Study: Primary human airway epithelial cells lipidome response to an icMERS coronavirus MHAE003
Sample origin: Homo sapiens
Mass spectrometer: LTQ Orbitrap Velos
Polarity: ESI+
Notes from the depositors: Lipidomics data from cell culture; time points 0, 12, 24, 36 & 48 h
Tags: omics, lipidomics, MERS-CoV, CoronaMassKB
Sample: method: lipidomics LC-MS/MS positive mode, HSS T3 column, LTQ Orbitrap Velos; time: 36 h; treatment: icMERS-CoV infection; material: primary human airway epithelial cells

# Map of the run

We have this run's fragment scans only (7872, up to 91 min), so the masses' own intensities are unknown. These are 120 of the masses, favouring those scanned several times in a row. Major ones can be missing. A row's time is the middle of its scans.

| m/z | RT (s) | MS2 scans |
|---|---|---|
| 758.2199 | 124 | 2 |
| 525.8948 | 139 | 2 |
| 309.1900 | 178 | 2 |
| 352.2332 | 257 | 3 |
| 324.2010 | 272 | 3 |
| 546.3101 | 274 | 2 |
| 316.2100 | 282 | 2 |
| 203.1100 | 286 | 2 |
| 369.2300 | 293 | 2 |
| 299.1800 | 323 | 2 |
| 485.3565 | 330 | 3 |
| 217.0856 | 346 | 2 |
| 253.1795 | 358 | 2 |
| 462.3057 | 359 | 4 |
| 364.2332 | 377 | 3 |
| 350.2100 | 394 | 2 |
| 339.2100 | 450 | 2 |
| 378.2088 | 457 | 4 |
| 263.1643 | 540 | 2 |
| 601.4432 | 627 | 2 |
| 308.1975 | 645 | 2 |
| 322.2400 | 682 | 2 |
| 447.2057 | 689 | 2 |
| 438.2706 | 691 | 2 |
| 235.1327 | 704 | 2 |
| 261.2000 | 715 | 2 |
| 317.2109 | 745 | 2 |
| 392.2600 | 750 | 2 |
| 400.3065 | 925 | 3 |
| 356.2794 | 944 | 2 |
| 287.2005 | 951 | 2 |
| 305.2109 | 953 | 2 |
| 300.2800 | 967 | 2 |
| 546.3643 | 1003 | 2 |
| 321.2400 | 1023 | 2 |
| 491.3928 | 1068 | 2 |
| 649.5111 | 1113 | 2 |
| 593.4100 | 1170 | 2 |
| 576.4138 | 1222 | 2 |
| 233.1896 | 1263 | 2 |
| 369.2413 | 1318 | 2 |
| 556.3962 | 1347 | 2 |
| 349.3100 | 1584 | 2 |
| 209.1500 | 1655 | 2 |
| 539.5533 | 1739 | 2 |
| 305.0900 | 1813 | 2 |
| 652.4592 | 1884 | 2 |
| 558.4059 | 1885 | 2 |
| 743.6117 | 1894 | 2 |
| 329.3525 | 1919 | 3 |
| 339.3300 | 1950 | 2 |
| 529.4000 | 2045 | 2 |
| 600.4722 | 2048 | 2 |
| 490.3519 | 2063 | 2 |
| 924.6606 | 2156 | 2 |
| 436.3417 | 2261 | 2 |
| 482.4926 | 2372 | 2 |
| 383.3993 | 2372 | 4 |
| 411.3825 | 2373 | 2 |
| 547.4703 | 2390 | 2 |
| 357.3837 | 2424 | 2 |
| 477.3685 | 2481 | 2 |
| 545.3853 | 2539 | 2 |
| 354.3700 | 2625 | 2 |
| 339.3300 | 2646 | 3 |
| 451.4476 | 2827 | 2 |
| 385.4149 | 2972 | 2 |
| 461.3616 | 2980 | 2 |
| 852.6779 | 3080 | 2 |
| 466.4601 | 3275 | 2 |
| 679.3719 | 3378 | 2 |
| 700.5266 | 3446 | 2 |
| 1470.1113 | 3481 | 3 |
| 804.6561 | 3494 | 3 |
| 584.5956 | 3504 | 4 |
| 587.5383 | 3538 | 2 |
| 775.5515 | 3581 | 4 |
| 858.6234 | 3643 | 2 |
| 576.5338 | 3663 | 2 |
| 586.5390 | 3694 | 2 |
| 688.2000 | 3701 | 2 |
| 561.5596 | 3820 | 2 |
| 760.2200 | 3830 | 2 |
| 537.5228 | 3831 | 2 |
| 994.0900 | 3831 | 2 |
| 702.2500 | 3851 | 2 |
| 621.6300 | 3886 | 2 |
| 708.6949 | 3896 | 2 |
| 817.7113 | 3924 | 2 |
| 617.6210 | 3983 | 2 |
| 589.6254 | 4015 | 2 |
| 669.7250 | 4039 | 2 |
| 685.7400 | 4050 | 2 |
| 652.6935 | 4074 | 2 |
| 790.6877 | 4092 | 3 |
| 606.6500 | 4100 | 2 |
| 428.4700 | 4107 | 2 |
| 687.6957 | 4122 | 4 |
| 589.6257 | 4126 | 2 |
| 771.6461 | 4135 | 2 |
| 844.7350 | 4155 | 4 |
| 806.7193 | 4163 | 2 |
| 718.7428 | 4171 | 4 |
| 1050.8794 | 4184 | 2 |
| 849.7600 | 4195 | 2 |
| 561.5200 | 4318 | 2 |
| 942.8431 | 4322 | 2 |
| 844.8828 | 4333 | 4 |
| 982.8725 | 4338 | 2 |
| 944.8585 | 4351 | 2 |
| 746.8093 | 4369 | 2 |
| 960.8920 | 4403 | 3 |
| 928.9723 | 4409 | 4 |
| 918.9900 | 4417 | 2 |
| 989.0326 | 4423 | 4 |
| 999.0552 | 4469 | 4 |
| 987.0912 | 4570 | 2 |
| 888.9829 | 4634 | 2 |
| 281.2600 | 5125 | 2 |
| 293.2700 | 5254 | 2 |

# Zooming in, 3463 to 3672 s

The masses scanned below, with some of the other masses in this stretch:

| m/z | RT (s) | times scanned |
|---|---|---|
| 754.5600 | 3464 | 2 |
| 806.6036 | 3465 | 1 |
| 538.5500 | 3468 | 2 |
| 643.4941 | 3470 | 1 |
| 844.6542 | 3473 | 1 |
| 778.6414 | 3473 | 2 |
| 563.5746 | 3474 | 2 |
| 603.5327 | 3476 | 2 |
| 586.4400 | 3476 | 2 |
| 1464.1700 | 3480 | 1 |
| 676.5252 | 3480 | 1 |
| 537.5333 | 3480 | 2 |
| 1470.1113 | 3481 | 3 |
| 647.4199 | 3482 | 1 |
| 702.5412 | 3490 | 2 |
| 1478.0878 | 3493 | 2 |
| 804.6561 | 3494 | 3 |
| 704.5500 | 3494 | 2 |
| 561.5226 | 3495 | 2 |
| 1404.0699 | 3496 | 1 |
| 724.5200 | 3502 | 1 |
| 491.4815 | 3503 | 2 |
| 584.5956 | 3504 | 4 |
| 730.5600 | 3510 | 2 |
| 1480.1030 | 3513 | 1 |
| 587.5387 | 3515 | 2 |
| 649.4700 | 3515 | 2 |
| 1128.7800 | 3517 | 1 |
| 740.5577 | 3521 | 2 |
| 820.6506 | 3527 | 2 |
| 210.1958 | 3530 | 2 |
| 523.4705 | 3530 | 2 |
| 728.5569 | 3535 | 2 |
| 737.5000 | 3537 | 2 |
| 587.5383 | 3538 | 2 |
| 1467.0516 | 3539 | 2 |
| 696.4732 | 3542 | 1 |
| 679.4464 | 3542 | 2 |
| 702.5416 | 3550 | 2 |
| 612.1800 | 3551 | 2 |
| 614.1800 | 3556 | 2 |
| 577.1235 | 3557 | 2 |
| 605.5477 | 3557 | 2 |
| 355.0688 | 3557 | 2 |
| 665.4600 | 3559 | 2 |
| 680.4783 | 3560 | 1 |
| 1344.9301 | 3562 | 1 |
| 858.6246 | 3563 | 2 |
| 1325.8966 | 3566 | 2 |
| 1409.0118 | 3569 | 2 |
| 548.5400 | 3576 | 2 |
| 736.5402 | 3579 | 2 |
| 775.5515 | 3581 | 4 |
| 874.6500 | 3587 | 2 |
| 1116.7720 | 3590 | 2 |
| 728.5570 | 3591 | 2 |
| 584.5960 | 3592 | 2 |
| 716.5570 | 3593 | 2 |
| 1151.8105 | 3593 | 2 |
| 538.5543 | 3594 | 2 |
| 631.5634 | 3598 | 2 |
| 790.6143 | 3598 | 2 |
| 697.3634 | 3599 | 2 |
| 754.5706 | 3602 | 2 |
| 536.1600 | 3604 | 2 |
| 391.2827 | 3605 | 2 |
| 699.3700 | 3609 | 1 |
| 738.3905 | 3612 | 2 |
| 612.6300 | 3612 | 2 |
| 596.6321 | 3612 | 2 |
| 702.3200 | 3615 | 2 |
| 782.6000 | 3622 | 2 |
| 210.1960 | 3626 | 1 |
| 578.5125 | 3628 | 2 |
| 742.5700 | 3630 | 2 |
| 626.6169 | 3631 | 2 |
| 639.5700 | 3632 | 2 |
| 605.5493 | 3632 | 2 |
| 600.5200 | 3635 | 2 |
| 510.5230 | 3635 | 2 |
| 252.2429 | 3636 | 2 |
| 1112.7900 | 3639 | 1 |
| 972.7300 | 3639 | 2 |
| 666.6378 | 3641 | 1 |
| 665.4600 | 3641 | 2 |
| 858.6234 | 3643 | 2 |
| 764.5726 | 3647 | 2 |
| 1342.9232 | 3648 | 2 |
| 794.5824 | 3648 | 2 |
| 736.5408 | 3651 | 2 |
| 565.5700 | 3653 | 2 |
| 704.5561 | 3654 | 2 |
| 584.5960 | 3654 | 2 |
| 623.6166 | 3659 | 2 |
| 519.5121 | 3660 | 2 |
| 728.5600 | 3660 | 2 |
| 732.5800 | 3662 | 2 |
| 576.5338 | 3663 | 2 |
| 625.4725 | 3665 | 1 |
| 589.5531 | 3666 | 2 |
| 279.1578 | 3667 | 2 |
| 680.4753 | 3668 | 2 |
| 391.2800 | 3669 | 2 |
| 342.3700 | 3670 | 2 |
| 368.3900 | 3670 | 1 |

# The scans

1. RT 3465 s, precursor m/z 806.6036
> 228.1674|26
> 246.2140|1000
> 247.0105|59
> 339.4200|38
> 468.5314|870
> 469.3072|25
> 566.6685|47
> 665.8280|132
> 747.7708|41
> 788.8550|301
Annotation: Best ion formula, uncertain: C47H85NO7P+. Some main peaks are unassigned, so the spectrum may be mixed.

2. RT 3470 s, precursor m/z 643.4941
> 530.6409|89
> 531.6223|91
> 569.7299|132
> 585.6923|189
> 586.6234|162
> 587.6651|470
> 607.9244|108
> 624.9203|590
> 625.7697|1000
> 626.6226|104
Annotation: Best ion formula, uncertain: C40H67O6+. A better scan would help confirm this.

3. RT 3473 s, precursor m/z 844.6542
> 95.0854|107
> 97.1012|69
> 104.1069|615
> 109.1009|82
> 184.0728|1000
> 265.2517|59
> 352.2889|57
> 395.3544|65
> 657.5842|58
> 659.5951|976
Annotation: Low-mass fragments fit 109.1009 C8H13+, 104.1069 C5H14NO+, 97.1012 C7H13+, 95.0854 C7H11+.

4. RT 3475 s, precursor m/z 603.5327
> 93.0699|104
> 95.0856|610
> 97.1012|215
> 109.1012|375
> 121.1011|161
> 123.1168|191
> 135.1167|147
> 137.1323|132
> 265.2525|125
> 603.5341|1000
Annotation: Ion C39H71O4+, likely [M+H-H2O]+ of C39H72O5; structure open. Estimated probability 0.91. Class: Glycerolipids.
Peak assignments: 603.5341 C39H71O4+ (precursor); 265.2525 C18H33O+; 137.1323 C10H17+; 135.1167 C10H15+; 123.1168 C9H15+; 121.1011 C9H13+; 109.1012 C8H13+; 97.1012 C7H13+; 95.0856 C7H11+; 93.0699 C7H9+

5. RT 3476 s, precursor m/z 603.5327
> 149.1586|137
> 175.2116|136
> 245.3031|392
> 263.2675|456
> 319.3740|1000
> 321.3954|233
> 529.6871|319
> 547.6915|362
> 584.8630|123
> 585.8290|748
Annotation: Ion formula C39H71O4+; adduct and structure open. A better scan would help confirm this.

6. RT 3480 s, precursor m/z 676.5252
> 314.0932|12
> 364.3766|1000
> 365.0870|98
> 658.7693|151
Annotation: Ion formula C37H75NO7P+; adduct and structure open. A better scan would help confirm this. Some main peaks are unassigned, so the spectrum may be mixed.

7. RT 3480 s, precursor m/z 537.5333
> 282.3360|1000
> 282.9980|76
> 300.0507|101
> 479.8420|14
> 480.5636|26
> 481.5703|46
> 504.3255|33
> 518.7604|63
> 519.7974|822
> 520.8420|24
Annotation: Ion formula C34H69N2O2+; adduct and structure open. A better scan would help confirm this. Some main peaks are unassigned, so the spectrum may be mixed.

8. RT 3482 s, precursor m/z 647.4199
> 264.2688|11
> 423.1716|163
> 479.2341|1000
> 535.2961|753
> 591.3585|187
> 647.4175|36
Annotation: Precursor loses C4H8 to 591.3585. Tentative formulas, best first: C30H63O14+ 0.26.

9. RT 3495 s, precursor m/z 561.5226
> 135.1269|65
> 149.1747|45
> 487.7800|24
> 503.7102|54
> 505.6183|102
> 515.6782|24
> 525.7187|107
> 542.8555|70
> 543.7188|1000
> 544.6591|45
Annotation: Best ion formula, uncertain: C37H69O3+. A better scan would help confirm this. Some main peaks are unassigned, so the spectrum may be mixed.

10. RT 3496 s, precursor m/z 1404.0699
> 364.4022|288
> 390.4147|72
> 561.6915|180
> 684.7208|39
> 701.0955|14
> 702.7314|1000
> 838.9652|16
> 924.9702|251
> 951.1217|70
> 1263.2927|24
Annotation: Ion formula C78H153N2O14P2+; adduct and structure open. This ion alone may not settle the call. Some main peaks are unassigned, so the spectrum may be mixed.

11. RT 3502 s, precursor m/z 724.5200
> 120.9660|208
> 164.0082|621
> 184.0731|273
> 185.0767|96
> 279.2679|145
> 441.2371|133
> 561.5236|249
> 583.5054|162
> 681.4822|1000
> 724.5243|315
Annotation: Ion formula C39H76NNaO7P+; adduct and structure open. A better scan would help confirm this. Estimated probability 0.92.
Peak assignments: 724.5243 C39H76NNaO7P+ (precursor); 681.4822 C37H71NaO7P+ loss of C2H5N; 583.5054 C37H68NaO3+; 441.2371 C21H39NaO6P+; 279.2679 C19H35O+; 164.0082 C2H8NNaO4P+

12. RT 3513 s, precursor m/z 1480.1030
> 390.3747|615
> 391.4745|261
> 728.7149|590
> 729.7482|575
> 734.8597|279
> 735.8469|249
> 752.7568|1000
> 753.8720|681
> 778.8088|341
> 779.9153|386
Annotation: Best ion formula, uncertain: C84H157N2O14P2+. This ion alone may not settle the call. Some main peaks are unassigned, so the spectrum may be mixed.

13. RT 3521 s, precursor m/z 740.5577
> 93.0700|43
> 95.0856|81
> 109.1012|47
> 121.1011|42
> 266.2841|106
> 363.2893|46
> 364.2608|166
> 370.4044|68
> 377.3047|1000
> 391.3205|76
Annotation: Ion formula C42H79NO7P+; adduct and structure open. Estimated probability 0.99. Class: Glycerophospholipids.
Peak assignments: 391.3205 C25H43O3+; 377.3047 C24H41O3+; 370.4044 C24H52NO+; 363.2893 C23H39O3+; 266.2841 C18H36N+; 121.1011 C9H13+; 109.1012 C8H13+; 95.0856 C7H11+; 93.0700 C7H9+

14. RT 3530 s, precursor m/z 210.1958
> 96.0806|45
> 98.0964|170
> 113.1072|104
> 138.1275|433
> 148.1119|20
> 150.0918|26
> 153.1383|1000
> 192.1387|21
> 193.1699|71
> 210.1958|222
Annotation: Ion C12H24N3+, likely [M+H]+ of C12H23N3; structure open. Estimated probability 0.85.
Peak assignments: 210.1958 C12H24N3+ (precursor); 193.1699 C12H21N2+ loss of NH3; 153.1383 C9H17N2+ loss of C3H7N; 138.1275 C9H16N+ loss of C3H8N2; 113.1072 C6H13N2+ loss of C6H11N; 98.0964 C6H12N+; 96.0806 C6H10N+

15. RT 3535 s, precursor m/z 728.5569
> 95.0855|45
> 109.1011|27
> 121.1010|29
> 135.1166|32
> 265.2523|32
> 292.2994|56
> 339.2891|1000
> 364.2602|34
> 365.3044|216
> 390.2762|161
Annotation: Ion C41H79NO7P+, likely [M+H]+ of C41H78NO7P; structure open. Estimated probability 0.96.
Peak assignments: 390.2762 C20H41NO4P+; 365.3044 C23H41O3+; 339.2891 C21H39O3+; 292.2994 C20H38N+; 95.0855 C7H11+

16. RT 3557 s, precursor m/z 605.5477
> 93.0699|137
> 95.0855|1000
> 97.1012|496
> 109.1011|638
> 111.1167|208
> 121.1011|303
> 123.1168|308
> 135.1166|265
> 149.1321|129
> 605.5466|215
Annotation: Ion C39H73O4+, likely [M+H-H2O]+ of C39H74O5; structure open. Estimated probability 0.94. Class: Glycerolipids.
Peak assignments: 605.5466 C39H73O4+ (precursor); 149.1321 C11H17+; 135.1166 C10H15+; 123.1168 C9H15+; 121.1011 C9H13+; 111.1167 C8H15+; 109.1011 C8H13+; 97.1012 C7H13+; 95.0855 C7H11+; 93.0699 C7H9+

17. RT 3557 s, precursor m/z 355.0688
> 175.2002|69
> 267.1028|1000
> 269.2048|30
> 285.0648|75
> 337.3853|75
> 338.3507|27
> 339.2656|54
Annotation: Reads as siloxane background ion. A better scan would help confirm this. Estimated probability 0.93.

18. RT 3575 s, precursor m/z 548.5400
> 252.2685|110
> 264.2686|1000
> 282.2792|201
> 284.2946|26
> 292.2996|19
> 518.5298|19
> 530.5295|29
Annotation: Lipid: Cer 18:1;O2/18:0 (C36H71NO3, [M+H-H2O]+). Double-bond positions are not determined.
Peak assignments: 282.2792 C18H36NO+; 264.2686 C18H34N+; 252.2685 C17H34N+

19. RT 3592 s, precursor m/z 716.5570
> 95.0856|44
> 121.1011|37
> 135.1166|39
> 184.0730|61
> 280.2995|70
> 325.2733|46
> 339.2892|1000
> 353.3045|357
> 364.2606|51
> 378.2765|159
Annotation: Ion C40H79NO7P+, likely [M+H]+ of C40H78NO7P; structure open. Estimated probability 1.00.
Peak assignments: 364.2606 C18H39NO4P+; 353.3045 C22H41O3+; 339.2892 C21H39O3+; 325.2733 C20H37O3+; 280.2995 C19H38N+; 184.0730 C5H15NO4P+; 95.0856 C7H11+

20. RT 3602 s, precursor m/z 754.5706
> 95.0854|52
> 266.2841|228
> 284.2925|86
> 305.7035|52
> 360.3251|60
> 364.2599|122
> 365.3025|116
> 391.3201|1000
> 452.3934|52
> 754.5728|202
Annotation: Ion C43H81NO7P+, likely [M+H]+ of C43H80NO7P; structure open. Estimated probability 1.00.
Peak assignments: 754.5728 C43H81NO7P+ (precursor); 391.3201 C25H43O3+; 365.3025 C23H41O3+; 364.2599 C18H39NO4P+; 360.3251 C24H42NO+; 266.2841 C18H36N+; 95.0854 C7H11+

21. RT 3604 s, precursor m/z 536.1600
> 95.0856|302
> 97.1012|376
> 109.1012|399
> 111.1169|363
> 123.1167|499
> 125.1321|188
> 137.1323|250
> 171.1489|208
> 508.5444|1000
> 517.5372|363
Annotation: Low-mass fragments fit 137.1323 C10H17+, 125.1321 C9H17+, 123.1167 C9H15+, 111.1169 C8H15+, 109.1012 C8H13+, 97.1012 C7H13+, 95.0856 C7H11+.

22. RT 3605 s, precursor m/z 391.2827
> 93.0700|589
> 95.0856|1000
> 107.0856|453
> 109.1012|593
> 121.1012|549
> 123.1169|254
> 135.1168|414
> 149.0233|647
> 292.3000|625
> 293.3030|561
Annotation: Ion C24H39O4+, likely [M+H]+ of C24H38O4; structure open. Estimated probability 0.75.
Peak assignments: 149.0233 C8H5O3+; 135.1168 C10H15+; 123.1169 C9H15+; 121.1012 C9H13+; 109.1012 C8H13+; 107.0856 C8H11+; 95.0856 C7H11+; 93.0700 C7H9+

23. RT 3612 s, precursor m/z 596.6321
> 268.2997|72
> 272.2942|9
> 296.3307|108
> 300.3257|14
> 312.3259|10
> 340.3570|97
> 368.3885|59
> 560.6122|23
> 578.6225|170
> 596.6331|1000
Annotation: Ion C39H82NO2+, likely [M+H]+ of C39H81NO2; structure open. Estimated probability 0.84.
Peak assignments: 596.6331 C39H82NO2+ (precursor); 578.6225 C39H80NO+ loss of H2O; 560.6122 C39H78N+ loss of 2 H2O; 368.3885 C24H50NO+; 340.3570 C22H46NO+; 312.3259 C20H42NO+; 300.3257 C19H42NO+; 296.3307 C20H42N+; 272.2942 C17H38NO+; 268.2997 C18H38N+

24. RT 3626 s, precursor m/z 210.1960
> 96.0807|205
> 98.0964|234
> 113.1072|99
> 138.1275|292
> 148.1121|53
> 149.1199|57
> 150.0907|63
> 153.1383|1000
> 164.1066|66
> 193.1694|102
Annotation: Ion C12H24N3+, likely [M+H]+ of C12H23N3; structure open. Estimated probability 0.85.
Peak assignments: 193.1694 C12H21N2+ loss of NH3; 153.1383 C9H17N2+ loss of C3H7N; 138.1275 C9H16N+ loss of C3H8N2; 113.1072 C6H13N2+ loss of C6H11N; 98.0964 C6H12N+; 96.0807 C6H10N+

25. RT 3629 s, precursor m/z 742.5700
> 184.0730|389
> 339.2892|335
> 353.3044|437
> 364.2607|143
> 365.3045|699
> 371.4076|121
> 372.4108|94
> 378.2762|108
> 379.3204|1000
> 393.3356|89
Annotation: Ion formula C42H81NO7P+; adduct and structure open. Estimated probability 0.96.
Peak assignments: 393.3356 C25H45O3+; 379.3204 C24H43O3+; 378.2762 C19H41NO4P+; 365.3045 C23H41O3+; 364.2607 C18H39NO4P+; 353.3044 C22H41O3+; 339.2892 C21H39O3+; 184.0730 C5H15NO4P+

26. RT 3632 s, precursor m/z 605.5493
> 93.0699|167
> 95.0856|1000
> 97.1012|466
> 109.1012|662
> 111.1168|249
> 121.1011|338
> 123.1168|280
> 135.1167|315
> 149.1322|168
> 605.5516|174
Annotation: Ion C39H73O4+, likely [M+H-H2O]+ of C39H74O5; structure open. Estimated probability 0.94.
Peak assignments: 605.5516 C39H73O4+ (precursor); 149.1322 C11H17+; 135.1167 C10H15+; 123.1168 C9H15+; 121.1011 C9H13+; 111.1168 C8H15+; 109.1012 C8H13+; 97.1012 C7H13+; 95.0856 C7H11+; 93.0699 C7H9+

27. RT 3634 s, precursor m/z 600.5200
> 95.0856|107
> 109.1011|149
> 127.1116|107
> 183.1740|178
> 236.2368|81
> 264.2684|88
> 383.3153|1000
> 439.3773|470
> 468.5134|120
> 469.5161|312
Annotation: [M+NH4]+ of TG 32:0, C35H66O6 (rule-based lipid annotation).
Peak assignments: 468.5134 C31H66NO+; 439.3773 C27H51O4+; 383.3153 C23H43O4+; 264.2684 C18H34N+; 236.2368 C16H30N+; 183.1740 C12H23O+; 127.1116 C8H15O+; 109.1011 C8H13+; 95.0856 C7H11+

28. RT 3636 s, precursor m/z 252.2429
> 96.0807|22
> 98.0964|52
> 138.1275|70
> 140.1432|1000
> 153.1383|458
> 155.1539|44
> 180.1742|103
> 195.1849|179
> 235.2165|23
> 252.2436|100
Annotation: Ion C15H30N3+, likely [M+H]+ of C15H29N3; structure open. Estimated probability 0.98.
Peak assignments: 252.2436 C15H30N3+ (precursor); 195.1849 C12H23N2+ loss of C3H7N; 180.1742 C12H22N+ loss of C3H8N2; 155.1539 C9H19N2+ loss of C6H11N; 153.1383 C9H17N2+ loss of C6H13N; 140.1432 C9H18N+; 138.1275 C9H16N+; 98.0964 C6H12N+

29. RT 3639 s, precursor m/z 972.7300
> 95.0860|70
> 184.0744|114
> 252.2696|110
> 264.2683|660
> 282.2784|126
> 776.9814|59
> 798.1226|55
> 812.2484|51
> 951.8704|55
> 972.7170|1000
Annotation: Ion C54H102NO13+, likely [M+H]+ of C54H101NO13; structure open. Estimated probability 0.94.
Peak assignments: 282.2784 C18H36NO+; 264.2683 C18H34N+; 252.2696 C17H34N+; 95.0860 C7H11+

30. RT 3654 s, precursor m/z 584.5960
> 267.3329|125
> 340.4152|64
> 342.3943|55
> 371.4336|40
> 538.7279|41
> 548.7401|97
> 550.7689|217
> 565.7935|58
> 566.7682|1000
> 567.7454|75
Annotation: Best ion formula, uncertain: C37H78NO3+. A better scan would help confirm this.

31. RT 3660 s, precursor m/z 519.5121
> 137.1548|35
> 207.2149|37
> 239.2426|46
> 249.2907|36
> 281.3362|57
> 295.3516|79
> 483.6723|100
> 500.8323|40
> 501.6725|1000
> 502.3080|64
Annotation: Best ion formula, uncertain: C35H67O2+. A better scan would help confirm this. Some main peaks are unassigned, so the spectrum may be mixed.

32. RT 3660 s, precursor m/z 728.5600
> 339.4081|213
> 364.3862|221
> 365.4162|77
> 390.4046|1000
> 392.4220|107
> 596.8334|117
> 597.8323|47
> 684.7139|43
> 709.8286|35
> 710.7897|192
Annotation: Ion formula C41H79NO7P+; adduct and structure open. A better scan would help confirm this. Some main peaks are unassigned, so the spectrum may be mixed.

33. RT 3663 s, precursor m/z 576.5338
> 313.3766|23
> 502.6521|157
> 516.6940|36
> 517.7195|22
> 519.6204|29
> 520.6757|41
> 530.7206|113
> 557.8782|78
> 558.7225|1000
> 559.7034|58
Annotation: Ion formula C37H70NO3+; adduct and structure open. A better scan would help confirm this.

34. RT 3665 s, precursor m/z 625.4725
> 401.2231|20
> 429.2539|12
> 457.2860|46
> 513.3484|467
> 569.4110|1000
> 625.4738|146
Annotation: Precursor loses C4H8 to 569.4110. Tentative formulas, best first: C40H66O3P+ 0.12.

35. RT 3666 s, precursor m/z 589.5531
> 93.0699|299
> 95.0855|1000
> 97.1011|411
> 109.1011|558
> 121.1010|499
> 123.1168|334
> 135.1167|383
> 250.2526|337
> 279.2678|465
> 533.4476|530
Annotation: Ion C39H73O3+, likely [M+H]+ of C39H72O3; structure open. Estimated probability 0.87.
Peak assignments: 279.2678 C19H35O+; 135.1167 C10H15+; 123.1168 C9H15+; 121.1010 C9H13+; 109.1011 C8H13+; 97.1011 C7H13+; 95.0855 C7H11+; 93.0699 C7H9+

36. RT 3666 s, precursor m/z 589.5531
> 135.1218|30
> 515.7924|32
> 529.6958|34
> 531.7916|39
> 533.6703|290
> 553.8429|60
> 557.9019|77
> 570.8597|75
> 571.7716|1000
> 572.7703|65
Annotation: Ion formula C39H73O3+; adduct and structure open. A better scan would help confirm this.

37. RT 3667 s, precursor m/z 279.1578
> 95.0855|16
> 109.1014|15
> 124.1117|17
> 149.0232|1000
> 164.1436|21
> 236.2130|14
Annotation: [M+H]+ of C16H22O4; a weak lead is Dibutyl phthalate, CCCCOC(=O)c1ccccc1C(=O)OCCCC or something close to it. Estimated probability 0.52.
Peak assignments: 149.0232 C8H5O3+

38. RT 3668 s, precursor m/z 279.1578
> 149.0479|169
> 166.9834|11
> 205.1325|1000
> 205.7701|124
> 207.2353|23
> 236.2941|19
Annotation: Ion formula C16H23O4+; adduct and structure open. A better scan would help confirm this. Some main peaks are unassigned, so the spectrum may be mixed.

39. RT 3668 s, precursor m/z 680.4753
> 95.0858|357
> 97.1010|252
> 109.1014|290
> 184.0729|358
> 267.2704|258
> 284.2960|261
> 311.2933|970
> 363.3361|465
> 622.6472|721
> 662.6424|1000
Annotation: Low-mass fragments fit 109.1014 C8H13+, 97.1010 C7H13+, 95.0858 C7H11+.

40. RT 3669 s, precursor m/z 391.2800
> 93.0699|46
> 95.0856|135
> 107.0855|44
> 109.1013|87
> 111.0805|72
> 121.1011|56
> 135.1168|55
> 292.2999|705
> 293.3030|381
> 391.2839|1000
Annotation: Precursor loses H3PO4 to 293.3030. Low-mass fragments fit 135.1168 C10H15+, 121.1011 C9H13+, 109.1013 C8H13+, 107.0855 C8H11+, 95.0856 C7H11+, 93.0699 C7H9+.

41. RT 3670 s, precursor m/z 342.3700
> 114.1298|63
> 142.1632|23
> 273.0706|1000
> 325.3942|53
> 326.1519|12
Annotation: Ion formula C22H48NO+; adduct and structure open. A better scan would help confirm this. Some main peaks are unassigned, so the spectrum may be mixed.

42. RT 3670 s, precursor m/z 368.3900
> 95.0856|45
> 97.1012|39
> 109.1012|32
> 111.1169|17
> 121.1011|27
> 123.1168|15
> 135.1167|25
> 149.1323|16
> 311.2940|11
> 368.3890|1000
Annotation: Low-mass fragments fit 149.1323 C11H17+, 135.1167 C10H15+, 123.1168 C9H15+, 121.1011 C9H13+, 111.1169 C8H15+, 109.1012 C8H13+, 97.1012 C7H13+, 95.0856 C7H11+. Tentative formulas, best first: C24H50NO+ 0.23.

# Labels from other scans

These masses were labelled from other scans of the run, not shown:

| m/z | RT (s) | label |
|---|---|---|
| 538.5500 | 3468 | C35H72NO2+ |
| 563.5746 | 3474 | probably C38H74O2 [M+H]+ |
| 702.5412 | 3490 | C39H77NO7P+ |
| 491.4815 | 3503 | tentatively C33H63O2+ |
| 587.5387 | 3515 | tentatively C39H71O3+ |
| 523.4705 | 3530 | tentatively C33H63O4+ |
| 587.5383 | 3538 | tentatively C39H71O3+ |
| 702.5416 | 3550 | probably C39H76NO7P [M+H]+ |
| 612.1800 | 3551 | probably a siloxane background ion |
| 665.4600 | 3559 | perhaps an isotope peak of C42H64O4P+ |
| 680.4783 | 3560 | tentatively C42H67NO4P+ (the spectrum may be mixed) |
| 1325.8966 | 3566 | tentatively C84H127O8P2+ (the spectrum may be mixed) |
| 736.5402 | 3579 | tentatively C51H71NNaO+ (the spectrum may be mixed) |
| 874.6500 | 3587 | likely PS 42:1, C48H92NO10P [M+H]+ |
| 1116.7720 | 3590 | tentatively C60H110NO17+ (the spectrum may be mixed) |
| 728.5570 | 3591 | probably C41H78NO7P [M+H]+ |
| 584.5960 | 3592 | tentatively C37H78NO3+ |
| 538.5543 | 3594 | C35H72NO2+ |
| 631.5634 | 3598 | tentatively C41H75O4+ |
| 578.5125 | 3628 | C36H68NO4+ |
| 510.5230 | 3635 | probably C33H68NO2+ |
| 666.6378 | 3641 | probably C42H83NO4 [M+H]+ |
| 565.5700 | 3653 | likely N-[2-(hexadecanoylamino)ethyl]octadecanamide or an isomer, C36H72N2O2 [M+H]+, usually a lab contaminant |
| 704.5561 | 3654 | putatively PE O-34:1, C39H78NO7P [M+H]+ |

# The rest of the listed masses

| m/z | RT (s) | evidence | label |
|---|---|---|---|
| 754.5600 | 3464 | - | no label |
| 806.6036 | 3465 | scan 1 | tentatively C47H85NO7P+ (the spectrum may be mixed) |
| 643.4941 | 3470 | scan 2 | tentatively C40H67O6+ |
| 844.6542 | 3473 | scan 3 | no label |
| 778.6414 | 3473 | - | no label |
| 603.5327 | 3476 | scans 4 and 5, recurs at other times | probably C39H72O5 [M+H-H2O]+ (perhaps background, or a peak's tail) |
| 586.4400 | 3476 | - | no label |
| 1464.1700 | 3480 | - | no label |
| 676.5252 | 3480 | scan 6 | probably C37H75NO7P+ (the spectrum may be mixed) |
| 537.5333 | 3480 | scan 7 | probably C34H69N2O2+ (the spectrum may be mixed) |
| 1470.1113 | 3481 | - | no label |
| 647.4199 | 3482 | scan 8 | no label |
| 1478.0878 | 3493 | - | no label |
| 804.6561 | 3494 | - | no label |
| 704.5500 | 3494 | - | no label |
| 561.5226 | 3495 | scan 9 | tentatively C37H69O3+ (the spectrum may be mixed) |
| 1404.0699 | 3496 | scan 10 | probably C78H153N2O14P2+ (the spectrum may be mixed) |
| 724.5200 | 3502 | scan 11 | probably C39H76NNaO7P+ |
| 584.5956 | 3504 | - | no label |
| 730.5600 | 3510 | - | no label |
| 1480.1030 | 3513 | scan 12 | tentatively C84H157N2O14P2+ (the spectrum may be mixed) |
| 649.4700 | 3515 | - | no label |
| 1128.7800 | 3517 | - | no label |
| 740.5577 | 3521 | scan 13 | C42H79NO7P+ |
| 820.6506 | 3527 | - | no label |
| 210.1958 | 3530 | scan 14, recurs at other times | probably C12H23N3 [M+H]+ (perhaps background, or a peak's tail) |
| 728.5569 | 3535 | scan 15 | probably C41H78NO7P [M+H]+ |
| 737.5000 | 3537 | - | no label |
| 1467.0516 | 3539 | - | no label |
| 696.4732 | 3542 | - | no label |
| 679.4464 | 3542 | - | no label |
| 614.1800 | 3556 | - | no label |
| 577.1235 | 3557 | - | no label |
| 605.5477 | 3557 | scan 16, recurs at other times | probably C39H74O5 [M+H-H2O]+ (perhaps background, or a peak's tail) |
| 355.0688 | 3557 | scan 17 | probably a siloxane background ion |
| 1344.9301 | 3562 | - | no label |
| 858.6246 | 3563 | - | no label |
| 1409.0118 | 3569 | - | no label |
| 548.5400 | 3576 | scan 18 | Cer 18:1;O2/18:0, C36H71NO3 [M+H-H2O]+ |
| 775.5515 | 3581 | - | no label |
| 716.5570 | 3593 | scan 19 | probably C40H78NO7P [M+H]+ |
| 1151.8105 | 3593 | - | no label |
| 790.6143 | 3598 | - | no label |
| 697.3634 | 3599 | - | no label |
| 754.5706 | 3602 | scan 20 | probably C43H80NO7P [M+H]+ |
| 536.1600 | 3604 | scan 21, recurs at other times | no label (perhaps background, or a peak's tail) |
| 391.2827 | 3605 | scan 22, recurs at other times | probably C24H38O4 [M+H]+ (perhaps background, or a peak's tail) |
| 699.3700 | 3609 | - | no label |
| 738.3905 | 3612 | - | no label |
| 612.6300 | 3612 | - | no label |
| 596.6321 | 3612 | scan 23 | probably C39H81NO2 [M+H]+ |
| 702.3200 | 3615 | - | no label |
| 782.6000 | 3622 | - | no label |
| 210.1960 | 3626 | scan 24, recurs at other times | probably C12H23N3 [M+H]+ (perhaps background, or a peak's tail) |
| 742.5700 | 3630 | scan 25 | C42H81NO7P+ |
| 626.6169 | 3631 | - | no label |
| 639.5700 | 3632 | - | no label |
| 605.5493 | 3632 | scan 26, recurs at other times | probably C39H74O5 [M+H-H2O]+ (perhaps background, or a peak's tail) |
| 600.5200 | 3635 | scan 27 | TG 32:0, C35H66O6 [M+NH4]+ |
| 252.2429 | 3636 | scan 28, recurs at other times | probably C15H29N3 [M+H]+ (perhaps background, or a peak's tail) |
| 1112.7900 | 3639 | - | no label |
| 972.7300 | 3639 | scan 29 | probably C54H101NO13 [M+H]+ |
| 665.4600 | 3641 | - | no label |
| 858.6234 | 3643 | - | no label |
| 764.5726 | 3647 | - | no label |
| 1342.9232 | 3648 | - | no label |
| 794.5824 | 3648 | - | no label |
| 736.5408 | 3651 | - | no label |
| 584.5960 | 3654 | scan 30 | tentatively C37H78NO3+ |
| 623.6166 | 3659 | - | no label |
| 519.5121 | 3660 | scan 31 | tentatively C35H67O2+ (the spectrum may be mixed) |
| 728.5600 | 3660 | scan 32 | probably C41H79NO7P+ (the spectrum may be mixed) |
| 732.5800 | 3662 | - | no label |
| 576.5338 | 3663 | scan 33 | probably C37H70NO3+ |
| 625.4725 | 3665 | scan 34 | no label |
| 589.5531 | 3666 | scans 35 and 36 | probably C39H72O3 [M+H]+ |
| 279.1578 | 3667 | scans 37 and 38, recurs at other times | tentatively Dibutyl phthalate or an isomer, C16H22O4 [M+H]+, usually a lab contaminant (perhaps background, or a peak's tail) |
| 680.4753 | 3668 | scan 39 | no label |
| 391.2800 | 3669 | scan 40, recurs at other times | no label (perhaps background, or a peak's tail) |
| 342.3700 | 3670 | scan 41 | probably C22H48NO+ (the spectrum may be mixed) |
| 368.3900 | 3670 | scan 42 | no label |